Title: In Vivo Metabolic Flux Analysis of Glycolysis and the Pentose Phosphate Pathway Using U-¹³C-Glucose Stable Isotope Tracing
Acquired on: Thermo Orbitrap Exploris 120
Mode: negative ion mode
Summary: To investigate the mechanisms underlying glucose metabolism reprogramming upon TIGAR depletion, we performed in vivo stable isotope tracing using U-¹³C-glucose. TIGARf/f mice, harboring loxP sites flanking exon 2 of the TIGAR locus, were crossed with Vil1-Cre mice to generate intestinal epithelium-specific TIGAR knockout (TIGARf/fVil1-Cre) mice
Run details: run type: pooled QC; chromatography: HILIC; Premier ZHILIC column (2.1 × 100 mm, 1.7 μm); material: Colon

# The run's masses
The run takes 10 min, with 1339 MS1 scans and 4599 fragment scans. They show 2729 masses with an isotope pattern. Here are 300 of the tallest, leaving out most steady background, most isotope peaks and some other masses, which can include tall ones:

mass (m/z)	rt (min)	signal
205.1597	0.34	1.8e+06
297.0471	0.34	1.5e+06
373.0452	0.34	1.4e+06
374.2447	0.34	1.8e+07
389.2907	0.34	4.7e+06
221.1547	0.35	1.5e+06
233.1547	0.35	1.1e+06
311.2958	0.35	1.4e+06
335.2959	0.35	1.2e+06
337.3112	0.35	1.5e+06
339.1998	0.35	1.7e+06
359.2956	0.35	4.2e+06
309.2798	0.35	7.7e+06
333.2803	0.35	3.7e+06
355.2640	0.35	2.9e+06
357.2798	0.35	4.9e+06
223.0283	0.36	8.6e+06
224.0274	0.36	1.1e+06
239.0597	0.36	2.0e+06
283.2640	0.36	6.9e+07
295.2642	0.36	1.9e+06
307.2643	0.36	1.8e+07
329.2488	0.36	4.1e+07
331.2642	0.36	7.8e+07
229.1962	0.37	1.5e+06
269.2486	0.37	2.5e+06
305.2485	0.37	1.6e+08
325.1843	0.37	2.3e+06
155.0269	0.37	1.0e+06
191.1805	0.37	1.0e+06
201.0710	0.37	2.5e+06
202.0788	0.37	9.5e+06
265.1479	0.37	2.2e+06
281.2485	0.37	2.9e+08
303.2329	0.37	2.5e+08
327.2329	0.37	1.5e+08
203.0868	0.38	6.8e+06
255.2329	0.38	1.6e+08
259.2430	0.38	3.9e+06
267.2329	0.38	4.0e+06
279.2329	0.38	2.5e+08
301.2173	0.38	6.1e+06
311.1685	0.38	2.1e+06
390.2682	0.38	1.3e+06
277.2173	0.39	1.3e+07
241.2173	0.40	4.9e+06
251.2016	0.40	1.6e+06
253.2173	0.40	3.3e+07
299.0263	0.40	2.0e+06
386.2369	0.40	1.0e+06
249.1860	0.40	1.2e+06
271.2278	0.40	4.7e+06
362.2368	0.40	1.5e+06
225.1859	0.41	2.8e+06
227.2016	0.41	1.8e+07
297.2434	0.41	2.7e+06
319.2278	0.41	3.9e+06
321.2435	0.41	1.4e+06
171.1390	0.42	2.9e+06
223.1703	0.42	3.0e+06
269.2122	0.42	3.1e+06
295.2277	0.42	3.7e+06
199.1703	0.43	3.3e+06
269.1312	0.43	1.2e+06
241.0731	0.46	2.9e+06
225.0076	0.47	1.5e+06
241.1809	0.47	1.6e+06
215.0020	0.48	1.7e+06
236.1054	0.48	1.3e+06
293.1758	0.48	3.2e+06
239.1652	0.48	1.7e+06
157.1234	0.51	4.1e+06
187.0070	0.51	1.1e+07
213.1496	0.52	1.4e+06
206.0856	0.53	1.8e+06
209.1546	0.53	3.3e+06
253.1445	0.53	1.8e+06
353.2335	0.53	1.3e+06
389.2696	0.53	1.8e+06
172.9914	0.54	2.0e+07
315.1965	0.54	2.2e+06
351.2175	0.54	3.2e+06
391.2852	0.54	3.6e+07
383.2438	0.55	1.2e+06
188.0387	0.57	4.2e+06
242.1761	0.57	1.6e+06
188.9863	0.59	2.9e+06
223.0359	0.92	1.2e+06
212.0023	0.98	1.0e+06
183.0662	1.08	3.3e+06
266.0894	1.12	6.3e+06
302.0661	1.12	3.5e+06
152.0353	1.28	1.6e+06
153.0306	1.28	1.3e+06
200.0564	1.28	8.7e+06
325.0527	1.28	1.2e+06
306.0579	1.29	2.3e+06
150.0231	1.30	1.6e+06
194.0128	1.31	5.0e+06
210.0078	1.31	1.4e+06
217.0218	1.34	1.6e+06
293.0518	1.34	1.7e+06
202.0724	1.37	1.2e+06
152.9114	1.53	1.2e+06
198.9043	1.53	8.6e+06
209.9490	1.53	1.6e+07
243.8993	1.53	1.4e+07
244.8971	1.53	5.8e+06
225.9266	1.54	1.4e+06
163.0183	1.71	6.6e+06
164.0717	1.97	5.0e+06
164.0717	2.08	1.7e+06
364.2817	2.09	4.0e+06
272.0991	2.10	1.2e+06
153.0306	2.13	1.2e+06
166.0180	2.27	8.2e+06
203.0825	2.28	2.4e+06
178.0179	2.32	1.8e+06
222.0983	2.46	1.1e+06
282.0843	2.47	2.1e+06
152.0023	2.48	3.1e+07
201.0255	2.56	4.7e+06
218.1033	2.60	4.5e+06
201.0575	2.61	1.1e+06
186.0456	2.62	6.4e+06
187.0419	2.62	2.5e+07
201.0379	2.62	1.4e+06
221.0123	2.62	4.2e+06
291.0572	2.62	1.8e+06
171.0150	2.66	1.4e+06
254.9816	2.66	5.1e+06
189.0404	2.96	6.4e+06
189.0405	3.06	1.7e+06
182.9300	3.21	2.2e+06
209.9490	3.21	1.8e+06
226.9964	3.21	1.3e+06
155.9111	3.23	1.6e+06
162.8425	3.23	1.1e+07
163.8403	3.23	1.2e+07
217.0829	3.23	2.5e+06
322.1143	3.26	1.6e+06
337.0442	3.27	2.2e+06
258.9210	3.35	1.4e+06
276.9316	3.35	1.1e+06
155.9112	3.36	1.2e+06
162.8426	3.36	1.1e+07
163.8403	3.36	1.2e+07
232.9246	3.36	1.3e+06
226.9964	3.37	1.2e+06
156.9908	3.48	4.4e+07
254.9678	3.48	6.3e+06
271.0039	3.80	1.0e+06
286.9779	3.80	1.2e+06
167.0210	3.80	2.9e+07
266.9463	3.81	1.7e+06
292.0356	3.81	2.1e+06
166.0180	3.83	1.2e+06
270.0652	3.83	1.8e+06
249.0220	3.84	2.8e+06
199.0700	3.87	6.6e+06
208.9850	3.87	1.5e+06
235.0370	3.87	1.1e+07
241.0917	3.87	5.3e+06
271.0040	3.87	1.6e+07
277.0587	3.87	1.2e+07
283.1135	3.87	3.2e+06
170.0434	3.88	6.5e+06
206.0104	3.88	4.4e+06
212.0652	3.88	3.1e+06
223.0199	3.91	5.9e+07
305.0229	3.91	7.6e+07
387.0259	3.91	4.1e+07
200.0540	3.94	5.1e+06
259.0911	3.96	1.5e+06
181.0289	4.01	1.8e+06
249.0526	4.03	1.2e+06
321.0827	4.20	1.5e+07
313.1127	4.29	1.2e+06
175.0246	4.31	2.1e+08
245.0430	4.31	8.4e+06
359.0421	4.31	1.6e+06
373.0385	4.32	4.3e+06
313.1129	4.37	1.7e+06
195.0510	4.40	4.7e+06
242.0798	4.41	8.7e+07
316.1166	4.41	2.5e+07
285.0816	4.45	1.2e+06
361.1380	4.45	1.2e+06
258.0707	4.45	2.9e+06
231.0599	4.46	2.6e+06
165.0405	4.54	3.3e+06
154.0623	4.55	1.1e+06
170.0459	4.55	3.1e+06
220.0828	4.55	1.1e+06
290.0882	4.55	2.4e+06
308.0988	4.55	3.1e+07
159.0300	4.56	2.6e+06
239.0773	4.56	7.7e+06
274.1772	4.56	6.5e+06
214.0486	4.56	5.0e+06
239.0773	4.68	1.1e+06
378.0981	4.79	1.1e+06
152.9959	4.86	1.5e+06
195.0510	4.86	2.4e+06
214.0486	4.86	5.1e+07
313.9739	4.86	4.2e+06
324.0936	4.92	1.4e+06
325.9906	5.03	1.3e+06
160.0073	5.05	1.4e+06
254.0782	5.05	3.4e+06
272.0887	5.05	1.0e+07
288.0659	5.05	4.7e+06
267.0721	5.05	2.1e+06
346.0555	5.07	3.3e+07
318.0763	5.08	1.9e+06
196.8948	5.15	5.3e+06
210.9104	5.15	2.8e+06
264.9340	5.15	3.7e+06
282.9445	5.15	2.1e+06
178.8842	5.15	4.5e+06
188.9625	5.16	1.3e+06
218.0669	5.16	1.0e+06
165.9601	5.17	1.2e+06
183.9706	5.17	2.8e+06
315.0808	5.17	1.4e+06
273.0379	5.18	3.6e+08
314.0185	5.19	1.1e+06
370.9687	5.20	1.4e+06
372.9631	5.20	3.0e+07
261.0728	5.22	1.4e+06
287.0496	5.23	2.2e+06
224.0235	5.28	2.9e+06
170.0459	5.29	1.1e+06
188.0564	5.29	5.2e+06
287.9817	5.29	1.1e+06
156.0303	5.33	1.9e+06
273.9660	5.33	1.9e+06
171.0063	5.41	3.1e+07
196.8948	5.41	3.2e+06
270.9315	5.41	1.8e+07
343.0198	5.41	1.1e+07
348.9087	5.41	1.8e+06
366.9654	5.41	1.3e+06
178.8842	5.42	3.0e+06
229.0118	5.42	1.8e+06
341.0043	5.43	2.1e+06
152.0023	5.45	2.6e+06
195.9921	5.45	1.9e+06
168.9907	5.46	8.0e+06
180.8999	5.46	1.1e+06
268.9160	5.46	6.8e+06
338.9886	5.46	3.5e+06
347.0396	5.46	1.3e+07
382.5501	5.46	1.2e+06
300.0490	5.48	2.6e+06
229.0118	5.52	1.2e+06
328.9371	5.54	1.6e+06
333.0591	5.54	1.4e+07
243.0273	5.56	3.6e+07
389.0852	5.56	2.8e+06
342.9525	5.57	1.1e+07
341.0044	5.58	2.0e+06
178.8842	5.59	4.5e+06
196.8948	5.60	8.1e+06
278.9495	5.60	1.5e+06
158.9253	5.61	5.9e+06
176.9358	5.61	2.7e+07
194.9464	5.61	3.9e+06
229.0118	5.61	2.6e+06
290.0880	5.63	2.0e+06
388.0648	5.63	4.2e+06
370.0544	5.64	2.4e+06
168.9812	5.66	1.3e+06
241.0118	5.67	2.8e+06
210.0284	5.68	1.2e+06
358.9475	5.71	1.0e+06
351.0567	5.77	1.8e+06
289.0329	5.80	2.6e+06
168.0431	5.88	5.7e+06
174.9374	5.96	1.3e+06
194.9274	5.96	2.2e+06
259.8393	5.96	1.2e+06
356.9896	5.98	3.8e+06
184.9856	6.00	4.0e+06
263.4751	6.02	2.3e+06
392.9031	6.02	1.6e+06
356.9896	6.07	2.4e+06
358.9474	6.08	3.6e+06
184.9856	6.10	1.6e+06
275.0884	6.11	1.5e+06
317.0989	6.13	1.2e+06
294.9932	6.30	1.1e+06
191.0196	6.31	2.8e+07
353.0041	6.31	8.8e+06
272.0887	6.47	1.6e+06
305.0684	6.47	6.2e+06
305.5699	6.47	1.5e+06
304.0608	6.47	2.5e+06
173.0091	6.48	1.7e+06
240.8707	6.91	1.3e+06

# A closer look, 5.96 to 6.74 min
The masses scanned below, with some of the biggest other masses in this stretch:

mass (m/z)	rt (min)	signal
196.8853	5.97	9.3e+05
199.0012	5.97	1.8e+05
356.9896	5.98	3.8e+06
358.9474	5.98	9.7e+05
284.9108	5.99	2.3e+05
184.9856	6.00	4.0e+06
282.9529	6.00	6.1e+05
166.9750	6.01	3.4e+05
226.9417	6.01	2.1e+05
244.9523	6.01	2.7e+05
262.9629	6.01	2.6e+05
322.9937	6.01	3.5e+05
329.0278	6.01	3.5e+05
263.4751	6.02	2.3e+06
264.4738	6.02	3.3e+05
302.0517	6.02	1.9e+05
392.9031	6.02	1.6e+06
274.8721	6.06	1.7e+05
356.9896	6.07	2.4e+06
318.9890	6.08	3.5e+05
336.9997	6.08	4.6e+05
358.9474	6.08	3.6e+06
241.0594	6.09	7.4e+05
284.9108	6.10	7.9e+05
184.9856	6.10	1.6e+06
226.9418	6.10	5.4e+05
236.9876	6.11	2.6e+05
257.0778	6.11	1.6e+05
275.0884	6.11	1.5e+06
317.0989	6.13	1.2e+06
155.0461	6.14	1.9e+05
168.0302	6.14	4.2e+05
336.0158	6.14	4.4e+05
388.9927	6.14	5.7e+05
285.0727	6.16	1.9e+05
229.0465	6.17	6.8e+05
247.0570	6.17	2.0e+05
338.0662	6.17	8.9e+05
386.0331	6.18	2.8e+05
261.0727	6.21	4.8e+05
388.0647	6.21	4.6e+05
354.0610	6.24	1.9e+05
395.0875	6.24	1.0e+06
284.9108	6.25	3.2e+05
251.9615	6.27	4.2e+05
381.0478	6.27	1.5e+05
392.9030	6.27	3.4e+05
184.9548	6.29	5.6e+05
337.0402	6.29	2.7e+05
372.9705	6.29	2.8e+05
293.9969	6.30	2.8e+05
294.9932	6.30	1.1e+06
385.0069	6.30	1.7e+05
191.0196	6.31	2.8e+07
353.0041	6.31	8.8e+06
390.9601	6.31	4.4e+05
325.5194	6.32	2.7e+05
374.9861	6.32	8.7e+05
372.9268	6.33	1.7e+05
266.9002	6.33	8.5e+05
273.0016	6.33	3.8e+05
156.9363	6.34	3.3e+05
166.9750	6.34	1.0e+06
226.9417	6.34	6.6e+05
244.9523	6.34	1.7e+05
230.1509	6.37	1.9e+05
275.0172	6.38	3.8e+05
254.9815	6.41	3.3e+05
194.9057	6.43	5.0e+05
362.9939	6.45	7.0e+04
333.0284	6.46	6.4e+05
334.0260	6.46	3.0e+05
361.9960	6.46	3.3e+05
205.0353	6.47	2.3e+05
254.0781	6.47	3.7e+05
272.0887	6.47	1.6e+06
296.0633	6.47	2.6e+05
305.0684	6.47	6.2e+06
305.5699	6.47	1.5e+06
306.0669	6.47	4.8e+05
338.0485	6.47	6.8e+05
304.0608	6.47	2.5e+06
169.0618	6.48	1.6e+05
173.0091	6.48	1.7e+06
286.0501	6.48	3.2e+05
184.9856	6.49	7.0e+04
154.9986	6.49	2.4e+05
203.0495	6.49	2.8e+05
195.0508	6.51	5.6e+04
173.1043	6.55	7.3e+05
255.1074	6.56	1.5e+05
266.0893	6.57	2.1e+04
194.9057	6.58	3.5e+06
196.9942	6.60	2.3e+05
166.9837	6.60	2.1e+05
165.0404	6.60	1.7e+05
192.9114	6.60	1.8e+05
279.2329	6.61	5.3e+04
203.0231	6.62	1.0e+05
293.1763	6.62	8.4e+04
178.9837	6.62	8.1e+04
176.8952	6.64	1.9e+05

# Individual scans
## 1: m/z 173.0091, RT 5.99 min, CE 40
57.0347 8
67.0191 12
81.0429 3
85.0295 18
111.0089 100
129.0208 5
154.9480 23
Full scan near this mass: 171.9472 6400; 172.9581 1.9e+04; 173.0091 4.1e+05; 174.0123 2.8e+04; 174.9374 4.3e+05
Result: The ion is C6H5O6-. Likely class: Carboxylic acids and derivatives.
Fragment ions:
- 57.0347 C3H5O-
- 67.0191 C4H3O-
- 85.0295 C4H5O2- (C2O4 lost)
- 111.0089 C5H3O3- (CH2O3 lost)

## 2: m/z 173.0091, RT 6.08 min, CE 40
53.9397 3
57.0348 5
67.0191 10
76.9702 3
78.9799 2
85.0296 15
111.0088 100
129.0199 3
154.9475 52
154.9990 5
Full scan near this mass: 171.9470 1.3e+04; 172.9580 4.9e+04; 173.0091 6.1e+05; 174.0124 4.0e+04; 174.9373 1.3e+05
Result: Ion C6H5O6-, likely [M-H]- of C6H6O6; structure open. Likely class: Carboxylic acids and derivatives.
Fragment ions:
- 57.0348 C3H5O-
- 67.0191 C4H3O-
- 85.0296 C4H5O2- (C2O4 lost)
- 111.0088 C5H3O3- (CH2O3 lost)

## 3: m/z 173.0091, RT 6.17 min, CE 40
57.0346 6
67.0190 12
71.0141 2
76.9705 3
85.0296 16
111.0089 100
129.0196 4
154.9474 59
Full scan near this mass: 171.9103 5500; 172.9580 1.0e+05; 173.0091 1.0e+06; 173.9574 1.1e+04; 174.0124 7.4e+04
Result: Ion C6H5O6-, likely [M-H]- of C6H6O6; structure open. Likely class: Carboxylic acids and derivatives.
Fragment ions:
- 57.0346 C3H5O-
- 67.0190 C4H3O-
- 85.0296 C4H5O2- (C2O4 lost)
- 111.0089 C5H3O3- (CH2O3 lost)

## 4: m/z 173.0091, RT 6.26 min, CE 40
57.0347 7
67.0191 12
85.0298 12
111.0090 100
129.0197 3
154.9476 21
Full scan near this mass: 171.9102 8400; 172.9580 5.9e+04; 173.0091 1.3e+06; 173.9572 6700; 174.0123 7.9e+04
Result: The ion is C6H5O6-.
Fragment ions:
- 57.0347 C3H5O-
- 67.0191 C4H3O-
- 85.0298 C4H5O2- (C2O4 lost)
- 111.0090 C5H3O3- (CH2O3 lost)

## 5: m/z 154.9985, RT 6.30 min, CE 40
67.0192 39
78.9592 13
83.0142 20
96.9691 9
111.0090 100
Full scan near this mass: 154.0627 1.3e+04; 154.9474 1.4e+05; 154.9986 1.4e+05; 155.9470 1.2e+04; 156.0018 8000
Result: Ion C6H3O5-, likely [M-H]- of C6H4O5; structure open.
Chance of each structure for C6H4O5 [M-H]-:
- 2,5-Furandicarboxylic acid, O=C(O)c1ccc(C(=O)O)o1 0.36
- 2-hydroxy-6-oxopyran-4-carboxylic acid, O=C(O)c1cc(O)oc(=O)c1 0.21
- 2,6-dioxo-3H-pyran-3-carboxylic acid, O=C1C=CC(C(=O)O)C(=O)O1 0.07
- 2-(2,5-dioxofuran-3-yl)acetic acid, O=C(O)CC1=CC(=O)OC1=O 0.07
- not listed 0.29
Fragment ions:
- 67.0192 C4H3O- (C2O4 lost)
- 83.0142 C4H3O2- (C2O3 lost)
- 111.0090 C5H3O3- (CO2 lost)

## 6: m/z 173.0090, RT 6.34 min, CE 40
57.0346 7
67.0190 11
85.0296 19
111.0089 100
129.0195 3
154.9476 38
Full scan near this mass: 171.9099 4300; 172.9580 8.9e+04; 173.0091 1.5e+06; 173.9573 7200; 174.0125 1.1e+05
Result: Ion C6H5O6-, likely [M-H]- of C6H6O6; structure open. Likely class: Carboxylic acids and derivatives.
Fragment ions:
- 57.0346 C3H5O-
- 67.0190 C4H3O-
- 85.0296 C4H5O2- (C2O4 lost)
- 111.0089 C5H3O3- (CH2O3 lost)

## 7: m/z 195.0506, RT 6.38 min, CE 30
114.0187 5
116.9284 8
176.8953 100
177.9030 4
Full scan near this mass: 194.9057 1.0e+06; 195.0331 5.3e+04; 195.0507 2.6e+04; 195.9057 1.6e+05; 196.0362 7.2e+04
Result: Best ion formula, uncertain: C6H11O7-. The spectrum may be mixed.

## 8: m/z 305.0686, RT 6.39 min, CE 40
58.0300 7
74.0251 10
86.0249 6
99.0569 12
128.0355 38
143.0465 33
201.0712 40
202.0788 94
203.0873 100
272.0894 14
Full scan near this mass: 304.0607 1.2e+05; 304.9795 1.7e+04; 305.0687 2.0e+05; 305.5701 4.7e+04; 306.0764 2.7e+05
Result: Reads as multiply charged ion. This ion alone may not settle the call.

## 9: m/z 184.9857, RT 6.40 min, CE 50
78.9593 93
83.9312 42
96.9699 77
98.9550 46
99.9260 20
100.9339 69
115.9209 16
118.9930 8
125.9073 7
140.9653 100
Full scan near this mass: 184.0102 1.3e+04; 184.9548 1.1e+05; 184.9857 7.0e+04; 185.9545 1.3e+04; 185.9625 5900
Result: Ion C3H6O7P-, likely [M-H]- of C3H7O7P; structure open. Some main peaks are unassigned, so the spectrum may be mixed. The spectrum may be mixed.

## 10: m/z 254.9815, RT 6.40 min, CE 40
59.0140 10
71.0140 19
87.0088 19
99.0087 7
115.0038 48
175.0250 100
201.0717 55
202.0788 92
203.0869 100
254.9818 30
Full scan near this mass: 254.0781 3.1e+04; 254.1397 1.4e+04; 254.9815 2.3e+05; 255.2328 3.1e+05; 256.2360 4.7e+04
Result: Best ion formula, uncertain: C6H7O9S-. This spectrum alone may not be enough to confirm it. The spectrum may be mixed.

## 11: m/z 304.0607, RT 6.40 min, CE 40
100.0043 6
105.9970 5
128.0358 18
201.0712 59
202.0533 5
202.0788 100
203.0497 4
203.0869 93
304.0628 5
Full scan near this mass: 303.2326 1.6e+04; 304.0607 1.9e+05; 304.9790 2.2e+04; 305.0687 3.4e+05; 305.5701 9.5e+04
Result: Ion C10H14N3O6S-, likely [M-H]- of C10H15N3O6S; structure open. Likely class: Carboxylic acids and derivatives. A better scan would help confirm this.
Fragment ions:
- 100.0043 C3H2NO3-
- 105.9970 C2H4NO2S-
- 128.0358 C5H6NO3-
- 304.0628 C10H14N3O6S- (precursor)

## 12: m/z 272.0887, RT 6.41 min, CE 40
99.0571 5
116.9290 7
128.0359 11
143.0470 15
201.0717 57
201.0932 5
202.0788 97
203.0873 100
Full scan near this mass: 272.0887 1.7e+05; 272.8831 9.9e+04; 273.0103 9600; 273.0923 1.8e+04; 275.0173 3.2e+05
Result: The ion is C10H14N3O6-. A better scan would help confirm this. Some main peaks are unassigned, so the spectrum may be mixed.

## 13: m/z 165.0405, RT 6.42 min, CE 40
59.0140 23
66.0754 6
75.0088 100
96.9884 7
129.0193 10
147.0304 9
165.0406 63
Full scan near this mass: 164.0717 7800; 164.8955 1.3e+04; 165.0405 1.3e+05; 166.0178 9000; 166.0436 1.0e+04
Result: [M-H]- of C5H10O6; best candidate, uncertain: Xylonic acid, O=C(O)C(O)C(O)C(O)CO. Likely class: Organooxygen compounds.
Chance of each structure for C5H10O6 [M-H]-:
- Xylonic acid, O=C(O)C(O)C(O)C(O)CO 0.55
- not listed 0.45
Fragment ions:
- 59.0140 C2H3O2-
- 75.0088 C2H3O3- (C3H6O3 lost)
- 129.0193 C5H5O4- (2 H2O lost)
- 147.0304 C5H7O5- (H2O lost)
- 165.0406 C5H9O6- (precursor)

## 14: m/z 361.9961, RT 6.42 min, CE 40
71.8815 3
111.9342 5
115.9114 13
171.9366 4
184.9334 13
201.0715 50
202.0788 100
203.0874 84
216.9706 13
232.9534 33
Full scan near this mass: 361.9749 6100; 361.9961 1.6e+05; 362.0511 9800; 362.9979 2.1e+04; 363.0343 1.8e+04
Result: Reads as inorganic or metal-containing ion.

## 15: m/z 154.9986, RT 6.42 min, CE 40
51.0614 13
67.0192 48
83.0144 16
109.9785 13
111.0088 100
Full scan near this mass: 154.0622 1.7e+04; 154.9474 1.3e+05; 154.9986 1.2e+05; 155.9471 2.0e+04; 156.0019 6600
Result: Ion C6H3O5-, likely [M-H]- of C6H4O5; structure open.
Chance of each structure for C6H4O5 [M-H]-:
- 2,5-Furandicarboxylic acid, O=C(O)c1ccc(C(=O)O)o1 0.35
- 2-hydroxy-6-oxopyran-4-carboxylic acid, O=C(O)c1cc(O)oc(=O)c1 0.21
- 2,6-dioxo-3H-pyran-3-carboxylic acid, O=C1C=CC(C(=O)O)C(=O)O1 0.07
- 2-(2,5-dioxofuran-3-yl)acetic acid, O=C(O)CC1=CC(=O)OC1=O 0.07
- not listed 0.30
Fragment ions:
- 67.0192 C4H3O- (C2O4 lost)
- 83.0144 C4H3O2- (C2O3 lost)
- 111.0088 C5H3O3- (CO2 lost)

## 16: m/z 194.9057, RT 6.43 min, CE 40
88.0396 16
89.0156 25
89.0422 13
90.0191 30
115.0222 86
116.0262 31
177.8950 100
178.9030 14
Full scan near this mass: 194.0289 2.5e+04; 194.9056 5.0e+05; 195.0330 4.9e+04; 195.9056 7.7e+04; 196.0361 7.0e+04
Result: Reads as inorganic or metal-containing ion. A better scan would help confirm this.

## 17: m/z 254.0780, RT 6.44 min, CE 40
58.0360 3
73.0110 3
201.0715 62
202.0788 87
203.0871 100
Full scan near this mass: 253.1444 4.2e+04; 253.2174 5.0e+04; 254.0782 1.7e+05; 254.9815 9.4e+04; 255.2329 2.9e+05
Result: The ion is C10H12N3O5-. This ion alone may not settle the call. Some main peaks are unassigned, so the spectrum may be mixed.

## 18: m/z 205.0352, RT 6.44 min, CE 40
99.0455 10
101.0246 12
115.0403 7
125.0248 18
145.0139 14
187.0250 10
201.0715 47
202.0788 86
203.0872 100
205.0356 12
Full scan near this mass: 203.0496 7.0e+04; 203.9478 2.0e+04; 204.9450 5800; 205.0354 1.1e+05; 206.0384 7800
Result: The ion is C7H9O7-. Some main peaks are unassigned, so the spectrum may be mixed.

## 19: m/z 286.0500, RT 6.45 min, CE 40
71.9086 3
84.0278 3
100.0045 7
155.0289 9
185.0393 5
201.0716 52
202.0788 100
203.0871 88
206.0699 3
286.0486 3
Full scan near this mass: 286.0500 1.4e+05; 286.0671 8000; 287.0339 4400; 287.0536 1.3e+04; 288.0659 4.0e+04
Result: Appears at about the same time as scan 11, and the two masses fit one molecule, C10H15N3O6S, as [M-H]- there and [M-H-H2O]- here. The ion is then C10H12N3O5S-.

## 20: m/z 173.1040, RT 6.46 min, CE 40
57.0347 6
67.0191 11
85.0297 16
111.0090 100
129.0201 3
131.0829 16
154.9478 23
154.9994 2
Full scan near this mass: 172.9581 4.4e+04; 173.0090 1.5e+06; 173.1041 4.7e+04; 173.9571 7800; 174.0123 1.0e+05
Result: Best ion formula, uncertain: C6H13N4O2-. A better scan would help confirm this. Some main peaks are unassigned, so the spectrum may be mixed. The spectrum may be mixed.

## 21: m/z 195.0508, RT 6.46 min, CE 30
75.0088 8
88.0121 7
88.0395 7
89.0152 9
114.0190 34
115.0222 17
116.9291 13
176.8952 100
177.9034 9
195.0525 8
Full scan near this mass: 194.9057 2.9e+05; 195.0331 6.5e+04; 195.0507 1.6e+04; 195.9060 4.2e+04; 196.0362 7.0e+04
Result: Best ion formula, uncertain: C6H11O7-. The spectrum may be mixed.

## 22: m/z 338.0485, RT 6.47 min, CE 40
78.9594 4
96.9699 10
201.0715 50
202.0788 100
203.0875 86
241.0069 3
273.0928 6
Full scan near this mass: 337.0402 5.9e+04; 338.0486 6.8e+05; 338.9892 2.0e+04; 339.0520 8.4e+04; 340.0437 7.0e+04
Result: Likely copper adduct ion: CuC12H21NO4S-.

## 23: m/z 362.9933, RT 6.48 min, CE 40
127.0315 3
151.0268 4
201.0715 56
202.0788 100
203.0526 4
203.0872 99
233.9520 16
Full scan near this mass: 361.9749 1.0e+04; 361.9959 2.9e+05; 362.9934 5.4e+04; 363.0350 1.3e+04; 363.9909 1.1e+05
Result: Reads as inorganic or metal-containing ion. A better scan would help confirm this.

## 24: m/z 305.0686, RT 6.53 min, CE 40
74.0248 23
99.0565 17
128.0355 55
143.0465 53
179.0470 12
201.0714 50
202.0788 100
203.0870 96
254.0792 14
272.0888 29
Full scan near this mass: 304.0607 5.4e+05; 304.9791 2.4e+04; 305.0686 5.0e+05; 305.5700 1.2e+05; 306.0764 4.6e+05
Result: Reads as multiply charged ion. This ion alone may not settle the call.

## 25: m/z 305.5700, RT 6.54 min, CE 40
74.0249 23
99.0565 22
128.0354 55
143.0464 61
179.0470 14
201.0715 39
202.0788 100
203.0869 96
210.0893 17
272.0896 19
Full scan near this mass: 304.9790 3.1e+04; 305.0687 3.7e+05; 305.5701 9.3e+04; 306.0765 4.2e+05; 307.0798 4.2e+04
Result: By mass alone: 99.0565 C4H7N2O-, 74.0249 C2H4NO2-. The spectrum may be mixed.

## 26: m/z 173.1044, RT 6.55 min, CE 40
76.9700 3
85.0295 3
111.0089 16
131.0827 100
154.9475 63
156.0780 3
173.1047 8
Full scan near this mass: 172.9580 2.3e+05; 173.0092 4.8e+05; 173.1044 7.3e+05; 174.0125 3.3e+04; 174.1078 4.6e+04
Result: [M-H]- of C6H14N4O2, probably Arginine, NC(N)=NCCCC(N)C(=O)O. The spectrum may be mixed.
Chance of each structure for C6H14N4O2 [M-H]-:
- Arginine, NC(N)=NCCCC(N)C(=O)O 0.85
- not listed 0.15
Fragment ions:
- 131.0827 C5H11N2O2- (CH2N2 lost)
- 173.1047 C6H13N4O2- (precursor)

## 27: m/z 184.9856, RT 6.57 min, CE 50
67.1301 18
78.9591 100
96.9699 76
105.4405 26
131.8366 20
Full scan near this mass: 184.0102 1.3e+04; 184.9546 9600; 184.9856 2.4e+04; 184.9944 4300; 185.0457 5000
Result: Tentatively 3-phosphoglyceric acid, O=C(O)C(O)COP(=O)(O)O or a related isomer (C3H7O7P, [M-H]-). The spectrum may be mixed.
Chance of each structure for C3H7O7P [M-H]-:
- 3-phosphoglyceric acid, O=C(O)C(O)COP(=O)(O)O 0.41
- 2-phosphoglyceric acid, O=C(O)C(CO)OP(=O)(O)O 0.24
- (3-hydroperoxy-2-oxopropyl) dihydrogen phosphate, O=C(COO)COP(=O)(O)O 0.07
- not listed 0.28
Fragment ions:
- 78.9591 O3P-
- 96.9699 H2O4P- (C3H4O3 lost)

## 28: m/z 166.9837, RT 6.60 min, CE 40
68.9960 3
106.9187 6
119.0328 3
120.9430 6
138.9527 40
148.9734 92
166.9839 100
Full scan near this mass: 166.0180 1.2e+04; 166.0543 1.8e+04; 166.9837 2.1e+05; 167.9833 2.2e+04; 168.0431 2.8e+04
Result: Precursor loses H2O to 148.9734, C2H4 to 138.9527. Candidate ion formulas, none certain: C4H7O3S2- 0.60. If right, neutral C4H8O3S2, [M-H]-. Assuming C4H7O3S2-: fragments: 148.9734 C4H5O2S2-, 138.9527 C2H3O3S2-, 120.9430 C2HO2S2-.

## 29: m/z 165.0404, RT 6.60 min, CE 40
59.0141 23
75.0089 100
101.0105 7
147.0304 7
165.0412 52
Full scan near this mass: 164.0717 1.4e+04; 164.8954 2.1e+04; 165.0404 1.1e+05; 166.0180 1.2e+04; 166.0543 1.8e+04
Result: [M-H]- of C5H10O6; best candidate, uncertain: Xylonic acid, O=C(O)C(O)C(O)C(O)CO. Likely class: Organooxygen compounds.
Chance of each structure for C5H10O6 [M-H]-:
- Xylonic acid, O=C(O)C(O)C(O)C(O)CO 0.54
- not listed 0.46
Fragment ions:
- 59.0141 C2H3O2-
- 75.0089 C2H3O3- (C3H6O3 lost)
- 147.0304 C5H7O5- (H2O lost)
- 165.0412 C5H9O6- (precursor)

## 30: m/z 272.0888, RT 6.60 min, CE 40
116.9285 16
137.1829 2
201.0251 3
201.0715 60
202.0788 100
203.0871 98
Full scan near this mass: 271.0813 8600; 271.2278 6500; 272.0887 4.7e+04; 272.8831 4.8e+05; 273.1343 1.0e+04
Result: The ion is C10H14N3O6-. A better scan would help confirm this. Some main peaks are unassigned, so the spectrum may be mixed.

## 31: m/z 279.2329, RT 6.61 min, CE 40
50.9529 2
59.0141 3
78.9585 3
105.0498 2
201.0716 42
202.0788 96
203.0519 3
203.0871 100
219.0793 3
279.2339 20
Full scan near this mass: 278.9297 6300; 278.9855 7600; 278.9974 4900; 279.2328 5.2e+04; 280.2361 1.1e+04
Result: Best ion formula, uncertain: C18H31O2-. Some main peaks are unassigned, so the spectrum may be mixed.

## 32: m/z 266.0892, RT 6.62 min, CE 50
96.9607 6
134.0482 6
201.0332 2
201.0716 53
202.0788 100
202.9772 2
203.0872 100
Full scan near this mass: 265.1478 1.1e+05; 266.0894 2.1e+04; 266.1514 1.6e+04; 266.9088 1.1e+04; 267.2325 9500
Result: Best ion formula, uncertain: C10H12N5O4-. Some main peaks are unassigned, so the spectrum may be mixed.

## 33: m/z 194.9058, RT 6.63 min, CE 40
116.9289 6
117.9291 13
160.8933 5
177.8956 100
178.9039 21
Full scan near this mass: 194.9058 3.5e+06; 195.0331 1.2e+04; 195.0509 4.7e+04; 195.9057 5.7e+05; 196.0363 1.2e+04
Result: Reads as inorganic or metal-containing ion.

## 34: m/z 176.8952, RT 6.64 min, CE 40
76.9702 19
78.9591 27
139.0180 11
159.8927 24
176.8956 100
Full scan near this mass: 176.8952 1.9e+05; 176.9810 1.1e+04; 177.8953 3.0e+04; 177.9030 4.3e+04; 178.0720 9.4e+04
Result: Reads as inorganic or metal-containing ion.

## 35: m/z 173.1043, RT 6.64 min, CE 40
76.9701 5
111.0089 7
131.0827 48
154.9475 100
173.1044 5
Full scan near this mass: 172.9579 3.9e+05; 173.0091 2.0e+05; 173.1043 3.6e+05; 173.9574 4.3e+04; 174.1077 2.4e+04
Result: [M-H]- of C6H14N4O2, probably Arginine, NC(N)=NCCCC(N)C(=O)O. Some main peaks are unassigned, so the spectrum may be mixed. The spectrum may be mixed.

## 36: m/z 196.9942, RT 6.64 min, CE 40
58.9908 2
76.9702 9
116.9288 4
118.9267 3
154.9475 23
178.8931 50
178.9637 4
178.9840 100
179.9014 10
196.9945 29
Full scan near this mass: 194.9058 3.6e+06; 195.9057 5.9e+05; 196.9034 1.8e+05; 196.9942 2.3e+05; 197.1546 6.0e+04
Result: Reads as inorganic or metal-containing ion. The spectrum may be mixed.

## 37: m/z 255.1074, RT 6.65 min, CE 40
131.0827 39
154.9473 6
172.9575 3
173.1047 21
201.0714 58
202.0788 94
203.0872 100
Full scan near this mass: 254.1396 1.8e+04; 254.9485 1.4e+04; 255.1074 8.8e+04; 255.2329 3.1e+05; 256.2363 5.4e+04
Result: Appears at about the same time as scan 26, and together they fit one molecule, C6H14N4O2, as [M-H]- there and [M-H+CH3COONa]- here. Without that clue: By mass alone: 173.1047 C6H13N4O2-, 131.0827 C5H11N2O2-. The spectrum may be mixed.

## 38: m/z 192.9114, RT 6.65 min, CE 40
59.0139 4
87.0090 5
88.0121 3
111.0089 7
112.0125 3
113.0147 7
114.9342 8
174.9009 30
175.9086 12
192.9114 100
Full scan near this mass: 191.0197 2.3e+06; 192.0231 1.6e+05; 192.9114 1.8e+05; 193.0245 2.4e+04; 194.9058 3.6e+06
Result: Reads as inorganic or metal-containing ion.

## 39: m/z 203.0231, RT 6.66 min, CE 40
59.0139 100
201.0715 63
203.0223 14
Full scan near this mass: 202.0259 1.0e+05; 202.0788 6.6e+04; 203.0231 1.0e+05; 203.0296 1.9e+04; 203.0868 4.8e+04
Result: Reads as inorganic or metal-containing ion. A better scan would help confirm this. The spectrum may be mixed.

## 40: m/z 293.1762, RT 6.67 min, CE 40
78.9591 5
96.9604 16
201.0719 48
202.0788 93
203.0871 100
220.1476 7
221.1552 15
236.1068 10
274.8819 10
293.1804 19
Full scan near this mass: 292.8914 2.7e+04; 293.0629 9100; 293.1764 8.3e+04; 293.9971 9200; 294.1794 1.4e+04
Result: Best ion formula, uncertain: C17H25O4-. Some main peaks are unassigned, so the spectrum may be mixed.

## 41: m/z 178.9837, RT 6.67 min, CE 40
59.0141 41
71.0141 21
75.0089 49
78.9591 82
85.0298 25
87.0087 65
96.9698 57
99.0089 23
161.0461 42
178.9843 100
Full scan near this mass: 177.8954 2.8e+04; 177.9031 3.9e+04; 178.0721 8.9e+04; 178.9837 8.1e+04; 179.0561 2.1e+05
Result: By mass alone: 75.0089 C2H3O3-. The spectrum may be mixed.

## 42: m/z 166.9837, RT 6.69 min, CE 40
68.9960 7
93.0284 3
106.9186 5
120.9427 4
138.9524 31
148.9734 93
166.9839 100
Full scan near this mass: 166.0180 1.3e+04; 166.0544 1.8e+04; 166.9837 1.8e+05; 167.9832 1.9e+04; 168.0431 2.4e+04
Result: Precursor loses H2O to 148.9734, C2H4 to 138.9524.

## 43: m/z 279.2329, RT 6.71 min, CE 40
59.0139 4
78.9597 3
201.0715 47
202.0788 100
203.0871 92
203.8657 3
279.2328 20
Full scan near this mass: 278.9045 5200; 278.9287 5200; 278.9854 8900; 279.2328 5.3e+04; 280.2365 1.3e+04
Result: Best ion formula, uncertain: C18H31O2-. Some main peaks are unassigned, so the spectrum may be mixed.

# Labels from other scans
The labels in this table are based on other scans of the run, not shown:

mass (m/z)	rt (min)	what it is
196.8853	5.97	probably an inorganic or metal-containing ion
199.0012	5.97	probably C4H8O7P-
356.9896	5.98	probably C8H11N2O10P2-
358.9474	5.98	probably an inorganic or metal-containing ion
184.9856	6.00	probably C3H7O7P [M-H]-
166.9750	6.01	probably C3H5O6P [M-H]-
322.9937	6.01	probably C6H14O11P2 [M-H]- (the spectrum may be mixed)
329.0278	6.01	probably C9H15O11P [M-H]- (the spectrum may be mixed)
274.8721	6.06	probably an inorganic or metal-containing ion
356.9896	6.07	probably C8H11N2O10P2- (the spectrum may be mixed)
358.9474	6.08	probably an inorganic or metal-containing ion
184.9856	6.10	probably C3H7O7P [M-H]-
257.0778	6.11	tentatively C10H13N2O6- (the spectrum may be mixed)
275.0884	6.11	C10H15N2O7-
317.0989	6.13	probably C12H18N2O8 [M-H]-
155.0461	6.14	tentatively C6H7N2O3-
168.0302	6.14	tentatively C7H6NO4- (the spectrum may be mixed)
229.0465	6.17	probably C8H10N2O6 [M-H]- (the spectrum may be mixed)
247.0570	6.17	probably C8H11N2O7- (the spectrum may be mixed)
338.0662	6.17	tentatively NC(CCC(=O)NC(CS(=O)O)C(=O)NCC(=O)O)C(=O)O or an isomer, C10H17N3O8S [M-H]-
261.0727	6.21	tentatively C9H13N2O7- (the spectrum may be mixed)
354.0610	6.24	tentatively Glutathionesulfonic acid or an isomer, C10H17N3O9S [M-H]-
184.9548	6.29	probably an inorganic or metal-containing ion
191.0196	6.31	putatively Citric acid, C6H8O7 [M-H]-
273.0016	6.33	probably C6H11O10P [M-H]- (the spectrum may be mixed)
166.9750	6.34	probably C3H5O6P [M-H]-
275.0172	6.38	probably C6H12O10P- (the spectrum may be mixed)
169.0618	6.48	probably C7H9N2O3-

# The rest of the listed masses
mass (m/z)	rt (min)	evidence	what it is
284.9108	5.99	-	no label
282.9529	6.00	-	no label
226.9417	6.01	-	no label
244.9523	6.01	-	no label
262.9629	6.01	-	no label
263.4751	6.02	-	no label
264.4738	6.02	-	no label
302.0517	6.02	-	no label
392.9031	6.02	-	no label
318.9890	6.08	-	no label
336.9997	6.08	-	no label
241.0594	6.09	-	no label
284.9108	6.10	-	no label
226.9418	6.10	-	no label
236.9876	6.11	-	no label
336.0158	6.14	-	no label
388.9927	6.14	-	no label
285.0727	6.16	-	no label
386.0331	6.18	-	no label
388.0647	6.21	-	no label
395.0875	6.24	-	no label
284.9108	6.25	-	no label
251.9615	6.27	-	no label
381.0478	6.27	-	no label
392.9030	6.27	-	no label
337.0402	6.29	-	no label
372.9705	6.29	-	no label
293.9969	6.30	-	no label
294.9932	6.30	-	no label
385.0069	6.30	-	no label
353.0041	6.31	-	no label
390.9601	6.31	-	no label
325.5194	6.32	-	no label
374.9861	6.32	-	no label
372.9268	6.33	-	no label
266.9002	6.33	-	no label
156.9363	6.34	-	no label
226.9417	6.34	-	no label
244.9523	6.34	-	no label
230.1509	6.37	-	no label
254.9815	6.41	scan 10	tentatively C6H7O9S- (the spectrum may be mixed)
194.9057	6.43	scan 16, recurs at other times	probably an inorganic or metal-containing ion (perhaps background, or a peak's tail)
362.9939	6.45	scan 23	probably an inorganic or metal-containing ion
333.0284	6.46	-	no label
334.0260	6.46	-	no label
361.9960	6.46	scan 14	probably an inorganic or metal-containing ion
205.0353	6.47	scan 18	probably C7H9O7- (the spectrum may be mixed)
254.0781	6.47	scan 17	probably C10H12N3O5- (the spectrum may be mixed)
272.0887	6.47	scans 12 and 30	probably C10H14N3O6- (the spectrum may be mixed)
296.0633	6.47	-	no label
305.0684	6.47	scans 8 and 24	probably a multiply charged ion
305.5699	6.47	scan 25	no label
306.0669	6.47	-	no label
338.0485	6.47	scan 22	probably a copper adduct ion
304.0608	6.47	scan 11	probably C10H15N3O6S [M-H]-
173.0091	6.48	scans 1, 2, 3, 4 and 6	probably C6H6O6 [M-H]-
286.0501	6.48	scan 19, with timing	probably [M-H-H2O]- of the molecule that gives 304.0608 (C10H15N3O6S)
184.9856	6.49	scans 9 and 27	tentatively 3-phosphoglyceric acid or an isomer, C3H7O7P [M-H]- (the spectrum may be mixed)
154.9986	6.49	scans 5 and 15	probably C6H4O5 [M-H]-
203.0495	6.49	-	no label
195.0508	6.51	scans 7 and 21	tentatively C6H11O7- (the spectrum may be mixed)
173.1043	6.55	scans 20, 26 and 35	likely Arginine, C6H14N4O2 [M-H]- (the spectrum may be mixed)
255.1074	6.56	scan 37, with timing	probably [M-H+CH3COONa]- of the molecule that gives 173.1043 (likely Arginine)
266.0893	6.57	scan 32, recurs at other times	tentatively C10H12N5O4- (the spectrum may be mixed) (perhaps background, or a peak's tail)
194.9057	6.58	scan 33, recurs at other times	probably an inorganic or metal-containing ion (perhaps background, or a peak's tail)
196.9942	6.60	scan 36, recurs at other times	probably an inorganic or metal-containing ion (perhaps background, or a peak's tail)
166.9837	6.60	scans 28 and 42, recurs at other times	no label (perhaps background, or a peak's tail)
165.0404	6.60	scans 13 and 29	tentatively Xylonic acid, C5H10O6 [M-H]-
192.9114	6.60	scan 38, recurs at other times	probably an inorganic or metal-containing ion (perhaps background, or a peak's tail)
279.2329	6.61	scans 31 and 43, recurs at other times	tentatively C18H31O2- (the spectrum may be mixed) (perhaps background, or a peak's tail)
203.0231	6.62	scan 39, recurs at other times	probably an inorganic or metal-containing ion (perhaps background, or a peak's tail)
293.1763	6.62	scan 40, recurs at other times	tentatively C17H25O4- (the spectrum may be mixed) (perhaps background, or a peak's tail)
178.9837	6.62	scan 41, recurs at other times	no label (perhaps background, or a peak's tail)
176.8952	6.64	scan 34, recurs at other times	probably an inorganic or metal-containing ion (perhaps background, or a peak's tail)

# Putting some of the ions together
- At 6.47 min, 2 masses probably come from one molecule, C10H15N3O6S: 304.0608 [M-H]- and 286.0501 [M-H-H2O]-.
- At 6.55 min, 2 masses probably come from one molecule, likely Arginine (C6H14N4O2): 173.1043 [M-H]- and 255.1074 [M-H+CH3COONa]-.